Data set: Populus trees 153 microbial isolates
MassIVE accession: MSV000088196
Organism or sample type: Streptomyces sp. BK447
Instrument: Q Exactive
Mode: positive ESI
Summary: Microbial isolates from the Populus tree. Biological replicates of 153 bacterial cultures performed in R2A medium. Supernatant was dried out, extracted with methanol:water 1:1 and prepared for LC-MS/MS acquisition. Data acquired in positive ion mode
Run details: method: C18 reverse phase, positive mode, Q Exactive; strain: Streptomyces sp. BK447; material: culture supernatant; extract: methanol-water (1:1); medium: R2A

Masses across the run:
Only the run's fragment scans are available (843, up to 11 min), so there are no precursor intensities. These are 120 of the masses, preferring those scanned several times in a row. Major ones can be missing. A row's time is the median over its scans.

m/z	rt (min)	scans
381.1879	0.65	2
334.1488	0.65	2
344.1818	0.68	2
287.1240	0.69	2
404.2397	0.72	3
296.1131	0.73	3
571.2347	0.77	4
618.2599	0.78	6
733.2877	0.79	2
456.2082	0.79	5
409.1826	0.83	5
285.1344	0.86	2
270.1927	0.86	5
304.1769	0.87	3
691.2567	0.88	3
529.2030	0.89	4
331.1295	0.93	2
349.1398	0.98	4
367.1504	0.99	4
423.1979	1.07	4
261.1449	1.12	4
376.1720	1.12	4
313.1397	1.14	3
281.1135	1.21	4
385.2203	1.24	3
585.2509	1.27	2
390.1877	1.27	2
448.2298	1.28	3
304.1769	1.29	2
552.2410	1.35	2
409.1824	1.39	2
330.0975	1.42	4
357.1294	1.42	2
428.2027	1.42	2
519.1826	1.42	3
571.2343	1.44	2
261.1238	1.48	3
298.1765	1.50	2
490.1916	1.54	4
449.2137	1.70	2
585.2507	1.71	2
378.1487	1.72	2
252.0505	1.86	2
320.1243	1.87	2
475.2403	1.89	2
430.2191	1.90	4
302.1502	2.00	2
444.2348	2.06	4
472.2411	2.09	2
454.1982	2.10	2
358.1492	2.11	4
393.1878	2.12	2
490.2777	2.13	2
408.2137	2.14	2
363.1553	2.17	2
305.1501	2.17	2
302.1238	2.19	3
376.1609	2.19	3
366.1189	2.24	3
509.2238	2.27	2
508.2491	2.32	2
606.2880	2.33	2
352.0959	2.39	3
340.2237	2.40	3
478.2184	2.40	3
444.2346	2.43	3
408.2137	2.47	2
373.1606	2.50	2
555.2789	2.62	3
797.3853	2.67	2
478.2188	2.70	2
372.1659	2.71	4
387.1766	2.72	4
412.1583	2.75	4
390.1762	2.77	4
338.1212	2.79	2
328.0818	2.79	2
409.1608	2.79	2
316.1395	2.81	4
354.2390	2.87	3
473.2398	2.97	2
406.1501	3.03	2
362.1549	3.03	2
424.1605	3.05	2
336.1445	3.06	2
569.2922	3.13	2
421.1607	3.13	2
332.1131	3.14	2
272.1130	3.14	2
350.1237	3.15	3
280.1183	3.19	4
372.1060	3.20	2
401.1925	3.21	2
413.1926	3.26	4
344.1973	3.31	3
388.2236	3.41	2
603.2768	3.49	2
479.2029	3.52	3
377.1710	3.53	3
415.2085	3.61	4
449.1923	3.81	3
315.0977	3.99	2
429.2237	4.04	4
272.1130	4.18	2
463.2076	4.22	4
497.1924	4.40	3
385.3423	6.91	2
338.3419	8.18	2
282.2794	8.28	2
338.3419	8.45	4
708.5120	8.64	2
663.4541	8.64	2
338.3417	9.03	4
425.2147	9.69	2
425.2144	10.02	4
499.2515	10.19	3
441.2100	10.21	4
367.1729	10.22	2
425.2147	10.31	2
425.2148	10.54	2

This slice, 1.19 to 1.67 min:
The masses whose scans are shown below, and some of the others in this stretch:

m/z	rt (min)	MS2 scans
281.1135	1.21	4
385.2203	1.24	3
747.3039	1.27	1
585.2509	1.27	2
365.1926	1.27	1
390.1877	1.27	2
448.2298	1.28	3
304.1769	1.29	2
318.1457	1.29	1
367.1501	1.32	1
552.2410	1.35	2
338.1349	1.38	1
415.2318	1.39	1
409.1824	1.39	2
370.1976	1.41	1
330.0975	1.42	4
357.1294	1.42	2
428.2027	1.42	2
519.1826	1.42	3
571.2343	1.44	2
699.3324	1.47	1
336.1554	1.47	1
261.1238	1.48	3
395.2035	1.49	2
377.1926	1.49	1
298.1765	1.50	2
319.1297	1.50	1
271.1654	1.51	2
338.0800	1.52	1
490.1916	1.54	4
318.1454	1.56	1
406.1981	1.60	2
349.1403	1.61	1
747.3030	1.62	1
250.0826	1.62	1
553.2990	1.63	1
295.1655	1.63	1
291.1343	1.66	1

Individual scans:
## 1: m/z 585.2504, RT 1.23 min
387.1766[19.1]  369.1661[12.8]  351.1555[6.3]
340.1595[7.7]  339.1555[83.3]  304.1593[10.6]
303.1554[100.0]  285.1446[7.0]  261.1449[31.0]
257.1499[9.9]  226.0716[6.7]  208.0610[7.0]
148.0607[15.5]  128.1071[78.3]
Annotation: Ion C23H41N2O15+, likely [M+H]+ of C23H40N2O15; structure open. This scan alone may not settle the call.
Assigned peaks: 128.1071 = C7H14NO+; 148.0607 = C5H10NO4+; 208.0610 = C10H10NO4+; 226.0716 = C10H12NO5+; 257.1499 = C12H21N2O4+; 261.1449 = C11H21N2O5+; 285.1446 = C13H21N2O5+; 303.1554 = C13H23N2O6+; 387.1766 = C17H27N2O8+

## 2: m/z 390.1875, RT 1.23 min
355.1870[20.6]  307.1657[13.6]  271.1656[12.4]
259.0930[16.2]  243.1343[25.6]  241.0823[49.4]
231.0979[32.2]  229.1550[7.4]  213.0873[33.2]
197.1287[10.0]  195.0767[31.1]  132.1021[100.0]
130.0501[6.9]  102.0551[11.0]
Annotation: [M+H]+ of C16H27N3O8; a weak lead is Glu-Ile-Glu, CCC(C)C(NC(=O)C(N)CCC(=O)O)C(=O)NC(CCC(=O)O)C(=O)O or something close to it.
Assigned peaks: 102.0551 = C4H8NO2+; 130.0501 = C5H8NO3+; 132.1021 = C6H14NO2+; 195.0767 = C9H11N2O3+; 197.1287 = C10H17N2O2+; 213.0873 = C9H13N2O4+; 229.1550 = C11H21N2O3+; 231.0979 = C9H15N2O5+; 241.0823 = C10H13N2O5+; 243.1343 = C11H19N2O4+; 259.0930 = C10H15N2O6+; 271.1656 = C13H23N2O4+

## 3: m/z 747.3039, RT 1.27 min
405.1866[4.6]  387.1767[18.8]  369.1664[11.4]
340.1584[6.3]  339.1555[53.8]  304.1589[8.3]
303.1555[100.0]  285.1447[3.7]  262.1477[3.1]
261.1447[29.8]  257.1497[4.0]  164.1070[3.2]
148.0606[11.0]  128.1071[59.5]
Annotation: Ion formula probably C29H51N2O20+.
Assigned peaks: 128.1071 = C7H14NO+; 148.0606 = C5H10NO4+; 257.1497 = C12H21N2O4+; 261.1447 = C11H21N2O5+; 303.1555 = C13H23N2O6+; 339.1555 = C16H23N2O6+; 369.1664 = C17H25N2O7+; 387.1767 = C17H27N2O8+; 405.1866 = C17H29N2O9+

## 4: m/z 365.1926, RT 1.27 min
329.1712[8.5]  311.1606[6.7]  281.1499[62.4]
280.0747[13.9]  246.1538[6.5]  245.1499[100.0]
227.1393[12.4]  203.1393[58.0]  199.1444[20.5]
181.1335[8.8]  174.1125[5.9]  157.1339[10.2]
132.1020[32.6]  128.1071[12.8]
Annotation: Ion C15H29N2O8+, likely [M+H]+ of C15H28N2O8; structure open.
Assigned peaks: 128.1071 = C7H14NO+; 132.1020 = C6H14NO2+; 157.1339 = C8H17N2O+; 174.1125 = C8H16NO3+; 181.1335 = C10H17N2O+; 199.1444 = C10H19N2O2+; 203.1393 = C9H19N2O3+; 227.1393 = C11H19N2O3+; 245.1499 = C11H21N2O4+; 281.1499 = C14H21N2O4+; 311.1606 = C15H23N2O5+ (3 H2O lost); 329.1712 = C15H25N2O6+ (2 H2O lost)

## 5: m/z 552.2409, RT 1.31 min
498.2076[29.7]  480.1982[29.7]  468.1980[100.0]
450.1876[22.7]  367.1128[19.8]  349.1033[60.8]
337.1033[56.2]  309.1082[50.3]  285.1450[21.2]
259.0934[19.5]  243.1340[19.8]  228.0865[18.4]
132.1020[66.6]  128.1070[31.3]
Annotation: Ion C22H38N3O13+, likely [M+H]+ of C22H37N3O13; structure open. This scan alone may not settle the call.
Assigned peaks: 128.1070 = C7H14NO+; 132.1020 = C6H14NO2+; 228.0865 = C10H14NO5+; 243.1340 = C11H19N2O4+; 259.0934 = C10H15N2O6+; 285.1450 = C13H21N2O5+; 450.1876 = C21H28N3O8+; 468.1980 = C21H30N3O9+; 480.1982 = C22H30N3O9+; 498.2076 = C22H32N3O10+ (3 H2O lost)

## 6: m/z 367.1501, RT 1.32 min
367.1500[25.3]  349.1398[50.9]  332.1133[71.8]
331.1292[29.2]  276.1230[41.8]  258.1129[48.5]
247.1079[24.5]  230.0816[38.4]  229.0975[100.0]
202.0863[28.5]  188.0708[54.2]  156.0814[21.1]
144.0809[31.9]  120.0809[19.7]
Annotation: Likely 1-beta-D-Glucopyranosyl-L-tryptophan, NC(Cc1cn(C2OC(CO)C(O)C(O)C2O)c2ccccc12)C(=O)O or a close isomer (C17H22N2O7, [M+H]+).
Assigned peaks: 144.0809 = C10H10N+; 156.0814 = C11H10N+; 188.0708 = C11H10NO2+; 202.0863 = C12H12NO2+; 229.0975 = C13H13N2O2+; 230.0816 = C13H12NO3+; 247.1079 = C13H15N2O3+; 258.1129 = C15H16NO3+; 276.1230 = C15H18NO4+ (C2H5NO3 lost); 331.1292 = C17H19N2O5+ (2 H2O lost); 332.1133 = C17H18NO6+ (H2O + NH3 lost); 349.1398 = C17H21N2O6+ (H2O lost); 367.1500 = C17H23N2O7+ (precursor)

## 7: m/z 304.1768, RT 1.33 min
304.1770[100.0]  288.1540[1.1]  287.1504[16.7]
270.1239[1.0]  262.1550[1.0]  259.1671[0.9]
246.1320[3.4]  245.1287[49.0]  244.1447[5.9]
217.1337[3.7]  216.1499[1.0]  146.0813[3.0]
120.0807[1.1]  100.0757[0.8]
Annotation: [M+H]+ of C15H21N5O2; a weak lead is N=C(N)NCCCC1NC(=O)C(Cc2ccccc2)NC1=O or something close to it.
Assigned peaks: 217.1337 = C13H17N2O+ (C2H5N3O lost); 244.1447 = C14H18N3O+ (CH4N2O lost); 245.1287 = C14H17N2O2+ (CH5N3 lost); 287.1504 = C15H19N4O2+ (NH3 lost); 304.1770 = C15H22N5O2+ (precursor)

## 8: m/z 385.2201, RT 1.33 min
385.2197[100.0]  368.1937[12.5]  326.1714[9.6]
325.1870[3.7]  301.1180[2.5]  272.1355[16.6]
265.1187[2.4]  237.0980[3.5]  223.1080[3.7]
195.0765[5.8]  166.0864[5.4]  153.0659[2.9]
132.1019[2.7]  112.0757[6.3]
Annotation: Mass differences fit NH3 to 368.1937. Tentative formulas, best first: C16H29N6O5+, score 0.54. If right, neutral C16H28N6O5, [M+H]+. Under C16H29N6O5+: fragment formulas: 368.1937 C16H26N5O5+, 326.1714 C15H24N3O5+, 325.1870 C15H25N4O4+, 272.1355 C10H18N5O4+, 265.1187 C13H17N2O4+, 237.0980 C10H13N4O3+, 223.1080 C11H15N2O3+, 195.0765 C9H11N2O3+, 166.0864 C9H12NO2+, 153.0659 C7H9N2O2+, 132.1019 C6H14NO2+, 112.0757 C6H10NO+. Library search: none.

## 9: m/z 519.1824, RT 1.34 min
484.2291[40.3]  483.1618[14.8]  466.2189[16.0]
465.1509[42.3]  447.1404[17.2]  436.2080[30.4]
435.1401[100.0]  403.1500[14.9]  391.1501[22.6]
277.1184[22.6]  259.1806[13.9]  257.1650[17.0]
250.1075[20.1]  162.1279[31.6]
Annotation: Reads as metal adduct ion.

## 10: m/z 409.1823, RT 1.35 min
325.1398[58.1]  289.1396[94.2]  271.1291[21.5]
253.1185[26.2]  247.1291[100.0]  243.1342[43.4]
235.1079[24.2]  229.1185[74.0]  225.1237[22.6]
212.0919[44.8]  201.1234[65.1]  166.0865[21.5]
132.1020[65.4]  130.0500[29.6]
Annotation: Ion C16H29N2O10+, likely [M+H]+ of C16H28N2O10; structure open.
Assigned peaks: 130.0500 = C5H8NO3+; 132.1020 = C6H14NO2+; 166.0865 = C9H12NO2+; 201.1234 = C9H17N2O3+; 212.0919 = C10H14NO4+; 225.1237 = C11H17N2O3+; 229.1185 = C10H17N2O4+; 243.1342 = C11H19N2O4+; 247.1291 = C10H19N2O5+; 271.1291 = C12H19N2O5+; 289.1396 = C12H21N2O6+; 325.1398 = C15H21N2O6+

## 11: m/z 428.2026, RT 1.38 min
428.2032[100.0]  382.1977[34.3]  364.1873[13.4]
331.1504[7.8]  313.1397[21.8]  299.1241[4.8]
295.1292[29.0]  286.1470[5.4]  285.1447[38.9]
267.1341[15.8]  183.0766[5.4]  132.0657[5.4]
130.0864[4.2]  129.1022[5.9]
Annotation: Ion C19H30N3O8+, likely [M+H]+ of C19H29N3O8; structure open.
Assigned peaks: 129.1022 = C6H13N2O+; 130.0864 = C6H12NO2+; 132.0657 = C5H10NO3+; 183.0766 = C8H11N2O3+; 267.1341 = C13H19N2O4+; 285.1447 = C13H21N2O5+; 295.1292 = C14H19N2O5+; 299.1241 = C13H19N2O6+; 313.1397 = C14H21N2O6+; 331.1504 = C14H23N2O7+ (C5H7NO lost); 364.1873 = C18H26N3O5+ (CH2O2 + H2O lost); 382.1977 = C18H28N3O6+ (CH2O2 lost); 428.2032 = C19H30N3O8+ (precursor)

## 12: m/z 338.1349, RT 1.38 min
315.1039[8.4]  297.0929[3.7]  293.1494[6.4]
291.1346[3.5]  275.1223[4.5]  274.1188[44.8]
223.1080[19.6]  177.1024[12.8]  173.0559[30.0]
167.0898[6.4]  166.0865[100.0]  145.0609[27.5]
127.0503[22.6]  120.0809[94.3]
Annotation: [M+H]+ of C15H19N3O6; a weak lead is Asp-Gly-Phe, NC(CC(=O)O)C(=O)NCC(=O)NC(Cc1ccccc1)C(=O)O or something close to it.
Assigned peaks: 127.0503 = C5H7N2O2+; 145.0609 = C5H9N2O3+; 166.0865 = C9H12NO2+; 173.0559 = C6H9N2O4+; 177.1024 = C10H13N2O+; 223.1080 = C11H15N2O3+; 274.1188 = C14H16N3O3+ (CH2O2 + H2O lost)

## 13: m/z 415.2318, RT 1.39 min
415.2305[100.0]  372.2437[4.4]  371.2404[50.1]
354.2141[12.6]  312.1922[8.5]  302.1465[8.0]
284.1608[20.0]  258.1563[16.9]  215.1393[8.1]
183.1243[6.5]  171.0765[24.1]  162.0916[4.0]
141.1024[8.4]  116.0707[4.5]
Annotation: Low-mass fragments fit 171.0765 C7H11N2O3+, 141.1024 C7H13N2O+, 116.0707 C5H10NO2+. Formula: undetermined. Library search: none.

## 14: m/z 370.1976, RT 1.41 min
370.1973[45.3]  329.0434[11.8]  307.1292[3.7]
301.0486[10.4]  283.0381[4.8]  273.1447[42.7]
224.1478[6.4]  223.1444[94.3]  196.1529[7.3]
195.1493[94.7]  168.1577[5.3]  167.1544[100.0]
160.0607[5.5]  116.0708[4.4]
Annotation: Ion C17H28N3O6+, likely [M+H]+ of C17H27N3O6; structure open.
Assigned peaks: 116.0708 = C5H10NO2+; 160.0607 = C6H10NO4+; 167.1544 = C10H19N2+; 195.1493 = C11H19N2O+; 223.1444 = C12H19N2O2+; 273.1447 = C12H21N2O5+ (C5H7NO lost); 370.1973 = C17H28N3O6+ (precursor)

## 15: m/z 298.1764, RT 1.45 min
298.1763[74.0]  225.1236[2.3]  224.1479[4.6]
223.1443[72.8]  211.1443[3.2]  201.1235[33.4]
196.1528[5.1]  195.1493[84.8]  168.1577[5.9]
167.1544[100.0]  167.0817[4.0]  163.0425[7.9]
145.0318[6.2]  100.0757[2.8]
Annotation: Ion formula probably C14H24N3O4+.
Assigned peaks: 167.1544 = C10H19N2+; 195.1493 = C11H19N2O+; 201.1235 = C9H17N2O3+ (C5H7NO lost); 223.1443 = C12H19N2O2+ (C2H5NO2 lost); 298.1763 = C14H24N3O4+ (precursor)

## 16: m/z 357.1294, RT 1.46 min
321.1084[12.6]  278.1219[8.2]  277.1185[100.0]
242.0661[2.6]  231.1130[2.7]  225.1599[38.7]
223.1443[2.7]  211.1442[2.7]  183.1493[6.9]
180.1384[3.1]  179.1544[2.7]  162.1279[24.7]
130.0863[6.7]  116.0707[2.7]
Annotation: Mass differences fit 2 H2O to 321.1084. Tentative formulas, best first: C15H21N2O8+, score 0.68. If right, neutral C15H20N2O8, [M+H]+. Under C15H21N2O8+: peaks explained: 321.1084 C15H17N2O6+, 277.1185 C14H17N2O4+, 225.1599 C12H21N2O2+, 162.1279 C11H16N+, 130.0863 C6H12NO2+. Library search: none.

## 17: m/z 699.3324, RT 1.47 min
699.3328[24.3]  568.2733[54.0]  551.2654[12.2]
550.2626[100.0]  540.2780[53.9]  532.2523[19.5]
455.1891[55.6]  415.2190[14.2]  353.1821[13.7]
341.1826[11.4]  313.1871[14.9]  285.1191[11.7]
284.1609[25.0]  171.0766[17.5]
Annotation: Low-mass fragments fit 171.0766 C7H11N2O3+. Formula: undetermined. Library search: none.

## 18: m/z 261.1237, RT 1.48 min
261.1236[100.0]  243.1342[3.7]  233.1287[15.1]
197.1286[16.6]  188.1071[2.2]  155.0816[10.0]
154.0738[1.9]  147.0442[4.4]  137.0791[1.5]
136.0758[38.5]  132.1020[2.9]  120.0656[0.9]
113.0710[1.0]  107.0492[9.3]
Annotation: Likely cyclo(tyrosyl-prolyl), O=C1NC(Cc2ccc(O)cc2)C(=O)N2CCCC12 or a close isomer (C14H16N2O3, [M+H]+). Class: Carboxylic acids and derivatives.
Assigned peaks: 107.0492 = C7H7O+; 136.0758 = C8H10NO+; 147.0442 = C9H7O2+; 155.0816 = C7H11N2O2+; 188.1071 = C12H14NO+ (C2H3NO2 lost); 233.1287 = C13H17N2O2+ (CO lost); 261.1236 = C14H17N2O3+ (precursor)

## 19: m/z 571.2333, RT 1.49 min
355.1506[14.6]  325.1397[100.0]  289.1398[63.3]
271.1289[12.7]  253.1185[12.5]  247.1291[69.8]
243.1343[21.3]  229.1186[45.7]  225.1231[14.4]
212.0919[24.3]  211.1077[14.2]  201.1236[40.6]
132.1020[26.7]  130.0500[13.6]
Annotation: Ion C22H39N2O15+, likely [M+H]+ of C22H38N2O15; structure open.
Assigned peaks: 130.0500 = C5H8NO3+; 132.1020 = C6H14NO2+; 201.1236 = C9H17N2O3+; 211.1077 = C10H15N2O3+; 212.0919 = C10H14NO4+; 225.1231 = C11H17N2O3+; 229.1186 = C10H17N2O4+; 243.1343 = C11H19N2O4+; 247.1291 = C10H19N2O5+; 253.1185 = C12H17N2O4+; 271.1289 = C12H19N2O5+; 289.1398 = C12H21N2O6+

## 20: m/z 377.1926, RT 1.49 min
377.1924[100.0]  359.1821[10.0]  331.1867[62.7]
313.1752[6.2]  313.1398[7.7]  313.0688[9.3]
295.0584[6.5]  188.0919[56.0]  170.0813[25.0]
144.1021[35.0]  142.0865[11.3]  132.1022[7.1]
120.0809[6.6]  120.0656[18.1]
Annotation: Ion formula probably C16H29N2O8+. This scan alone may not settle the call.
Assigned peaks: 132.1022 = C6H14NO2+; 142.0865 = C7H12NO2+; 144.1021 = C7H14NO2+; 170.0813 = C8H12NO3+; 188.0919 = C8H14NO4+; 313.1398 = C14H21N2O6+; 313.1752 = C15H25N2O5+ (CH2O2 + H2O lost); 331.1867 = C15H27N2O6+ (CH2O2 lost); 359.1821 = C16H27N2O7+ (H2O lost); 377.1924 = C16H29N2O8+ (precursor)

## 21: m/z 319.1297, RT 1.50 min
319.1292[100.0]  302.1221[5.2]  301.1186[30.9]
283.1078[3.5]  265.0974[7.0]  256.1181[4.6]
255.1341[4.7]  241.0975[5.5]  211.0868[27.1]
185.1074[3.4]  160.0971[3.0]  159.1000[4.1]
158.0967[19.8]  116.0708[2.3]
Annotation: Ion formula probably C16H19N2O5+.
Assigned peaks: 116.0708 = C5H10NO2+; 158.0967 = C11H12N+; 160.0971 = C7H14NO3+; 185.1074 = C12H13N2+; 211.0868 = C13H11N2O+; 241.0975 = C14H13N2O2+ (C2H6O3 lost); 265.0974 = C16H13N2O2+ (3 H2O lost); 283.1078 = C16H15N2O3+ (2 H2O lost); 301.1186 = C16H17N2O4+ (H2O lost); 319.1292 = C16H19N2O5+ (precursor)

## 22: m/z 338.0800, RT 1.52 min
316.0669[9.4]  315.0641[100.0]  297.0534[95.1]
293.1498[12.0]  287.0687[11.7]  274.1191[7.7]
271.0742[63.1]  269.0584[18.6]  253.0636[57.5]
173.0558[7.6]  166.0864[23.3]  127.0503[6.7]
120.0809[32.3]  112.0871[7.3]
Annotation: Low-mass fragments fit 173.0558 C6H9N2O4+, 166.0864 C9H12NO2+, 127.0503 C5H7N2O2+, 112.0871 C5H10N3+. Formula: undetermined. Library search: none.

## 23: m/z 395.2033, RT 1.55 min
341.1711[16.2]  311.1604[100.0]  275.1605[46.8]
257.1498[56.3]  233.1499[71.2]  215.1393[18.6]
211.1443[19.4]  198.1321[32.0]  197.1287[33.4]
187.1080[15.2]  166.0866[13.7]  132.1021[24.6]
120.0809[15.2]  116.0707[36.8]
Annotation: Ion formula probably C16H31N2O9+.
Assigned peaks: 116.0707 = C5H10NO2+; 132.1021 = C6H14NO2+; 166.0866 = C9H12NO2+; 187.1080 = C8H15N2O3+; 197.1287 = C10H17N2O2+; 211.1443 = C11H19N2O2+; 215.1393 = C10H19N2O3+; 233.1499 = C10H21N2O4+; 257.1498 = C12H21N2O4+; 275.1605 = C12H23N2O5+; 311.1604 = C15H23N2O5+; 341.1711 = C16H25N2O6+ (3 H2O lost)

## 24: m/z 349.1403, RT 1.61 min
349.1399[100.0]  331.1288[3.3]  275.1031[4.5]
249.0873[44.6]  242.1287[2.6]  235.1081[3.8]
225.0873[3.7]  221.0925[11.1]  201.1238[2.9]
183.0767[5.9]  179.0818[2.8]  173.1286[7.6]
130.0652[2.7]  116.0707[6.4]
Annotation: Ion formula probably C17H21N2O6+.
Assigned peaks: 116.0707 = C5H10NO2+; 130.0652 = C9H8N+; 179.0818 = C9H11N2O2+; 183.0767 = C8H11N2O3+; 201.1238 = C9H17N2O3+; 221.0925 = C11H13N2O3+; 225.0873 = C10H13N2O4+; 235.1081 = C12H15N2O3+; 249.0873 = C12H13N2O4+; 275.1031 = C14H15N2O4+ (C3H6O2 lost); 331.1288 = C17H19N2O5+ (H2O lost); 349.1399 = C17H21N2O6+ (precursor)

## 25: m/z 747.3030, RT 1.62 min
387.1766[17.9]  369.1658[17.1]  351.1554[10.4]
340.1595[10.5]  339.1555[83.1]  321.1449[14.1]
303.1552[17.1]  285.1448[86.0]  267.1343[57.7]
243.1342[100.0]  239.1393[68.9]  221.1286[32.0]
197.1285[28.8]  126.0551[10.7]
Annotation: Tentative formulas, best first: C29H51N2O20+, score 0.52. Under C29H51N2O20+: peaks explained: 387.1766 C17H27N2O8+, 369.1658 C17H25N2O7+, 351.1554 C17H23N2O6+, 339.1555 C16H23N2O6+, 321.1449 C16H21N2O5+, 303.1552 C13H23N2O6+, 285.1448 C13H21N2O5+, 267.1343 C13H19N2O4+, 243.1342 C11H19N2O4+, 239.1393 C12H19N2O3+, 221.1286 C12H17N2O2+, 197.1285 C10H17N2O2+, 126.0551 C6H8NO2+. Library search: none.

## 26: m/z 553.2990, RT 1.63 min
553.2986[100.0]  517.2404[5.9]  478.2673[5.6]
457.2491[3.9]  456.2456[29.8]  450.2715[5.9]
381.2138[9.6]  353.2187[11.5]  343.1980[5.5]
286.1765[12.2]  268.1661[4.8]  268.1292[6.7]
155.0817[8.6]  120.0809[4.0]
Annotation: Ion formula probably C25H41N6O8+. This scan alone may not settle the call.
Assigned peaks: 155.0817 = C7H11N2O2+; 268.1292 = C12H18N3O4+; 268.1661 = C13H22N3O3+; 286.1765 = C13H24N3O4+; 343.1980 = C15H27N4O5+; 353.2187 = C17H29N4O4+; 381.2138 = C18H29N4O5+; 450.2715 = C22H36N5O5+; 456.2456 = C20H34N5O7+ (C5H7NO lost); 478.2673 = C23H36N5O6+ (C2H5NO2 lost); 553.2986 = C25H41N6O8+ (precursor)

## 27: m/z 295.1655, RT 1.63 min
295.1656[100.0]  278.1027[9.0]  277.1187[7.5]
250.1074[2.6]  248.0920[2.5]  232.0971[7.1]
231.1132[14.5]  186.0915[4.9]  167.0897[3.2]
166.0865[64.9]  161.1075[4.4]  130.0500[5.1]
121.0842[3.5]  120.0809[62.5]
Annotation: Ion C15H23N2O4+, likely [M+H]+ of C15H22N2O4; structure open.
Assigned peaks: 130.0500 = C5H8NO3+; 161.1075 = C10H13N2+; 166.0865 = C9H12NO2+; 186.0915 = C12H12NO+; 231.1132 = C13H15N2O2+; 232.0971 = C13H14NO3+; 295.1656 = C15H23N2O4+ (precursor)

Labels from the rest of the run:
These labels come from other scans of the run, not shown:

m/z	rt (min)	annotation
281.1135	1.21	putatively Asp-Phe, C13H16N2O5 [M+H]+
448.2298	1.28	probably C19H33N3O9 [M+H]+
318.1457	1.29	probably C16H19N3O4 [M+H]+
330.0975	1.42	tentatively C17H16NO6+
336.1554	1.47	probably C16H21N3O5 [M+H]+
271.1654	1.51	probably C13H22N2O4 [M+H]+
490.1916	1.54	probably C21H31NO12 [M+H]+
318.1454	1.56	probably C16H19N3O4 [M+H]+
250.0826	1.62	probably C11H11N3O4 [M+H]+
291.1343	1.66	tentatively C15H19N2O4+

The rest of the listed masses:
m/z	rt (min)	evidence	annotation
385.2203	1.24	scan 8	unknown
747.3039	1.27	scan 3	tentatively C29H51N2O20+
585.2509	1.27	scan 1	probably C23H40N2O15 [M+H]+
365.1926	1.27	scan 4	probably C15H28N2O8 [M+H]+
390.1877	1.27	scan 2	tentatively Glu-Ile-Glu or an isomer, C16H27N3O8 [M+H]+
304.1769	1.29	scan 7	tentatively N=C(N)NCCCC1NC(=O)C(Cc2ccccc2)NC1=O or an isomer, C15H21N5O2 [M+H]+
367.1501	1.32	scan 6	likely 1-beta-D-Glucopyranosyl-L-tryptophan or an isomer, C17H22N2O7 [M+H]+
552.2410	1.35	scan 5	probably C22H37N3O13 [M+H]+
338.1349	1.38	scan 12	tentatively Asp-Gly-Phe or an isomer, C15H19N3O6 [M+H]+
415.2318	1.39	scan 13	unknown
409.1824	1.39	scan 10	probably C16H28N2O10 [M+H]+
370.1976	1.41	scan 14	probably C17H27N3O6 [M+H]+
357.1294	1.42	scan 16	unknown
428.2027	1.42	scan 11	probably C19H29N3O8 [M+H]+
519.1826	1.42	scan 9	probably a metal adduct ion
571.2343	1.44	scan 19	probably C22H38N2O15 [M+H]+
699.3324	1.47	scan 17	unknown
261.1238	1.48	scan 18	likely cyclo(tyrosyl-prolyl) or an isomer, C14H16N2O3 [M+H]+
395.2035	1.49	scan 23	tentatively C16H31N2O9+
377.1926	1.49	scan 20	tentatively C16H29N2O8+
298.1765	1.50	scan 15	tentatively C14H24N3O4+
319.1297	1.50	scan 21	tentatively C16H19N2O5+
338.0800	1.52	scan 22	unknown
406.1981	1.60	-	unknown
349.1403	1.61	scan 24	tentatively C17H21N2O6+
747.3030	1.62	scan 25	unknown
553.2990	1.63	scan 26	tentatively C25H41N6O8+
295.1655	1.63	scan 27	probably C15H22N2O4 [M+H]+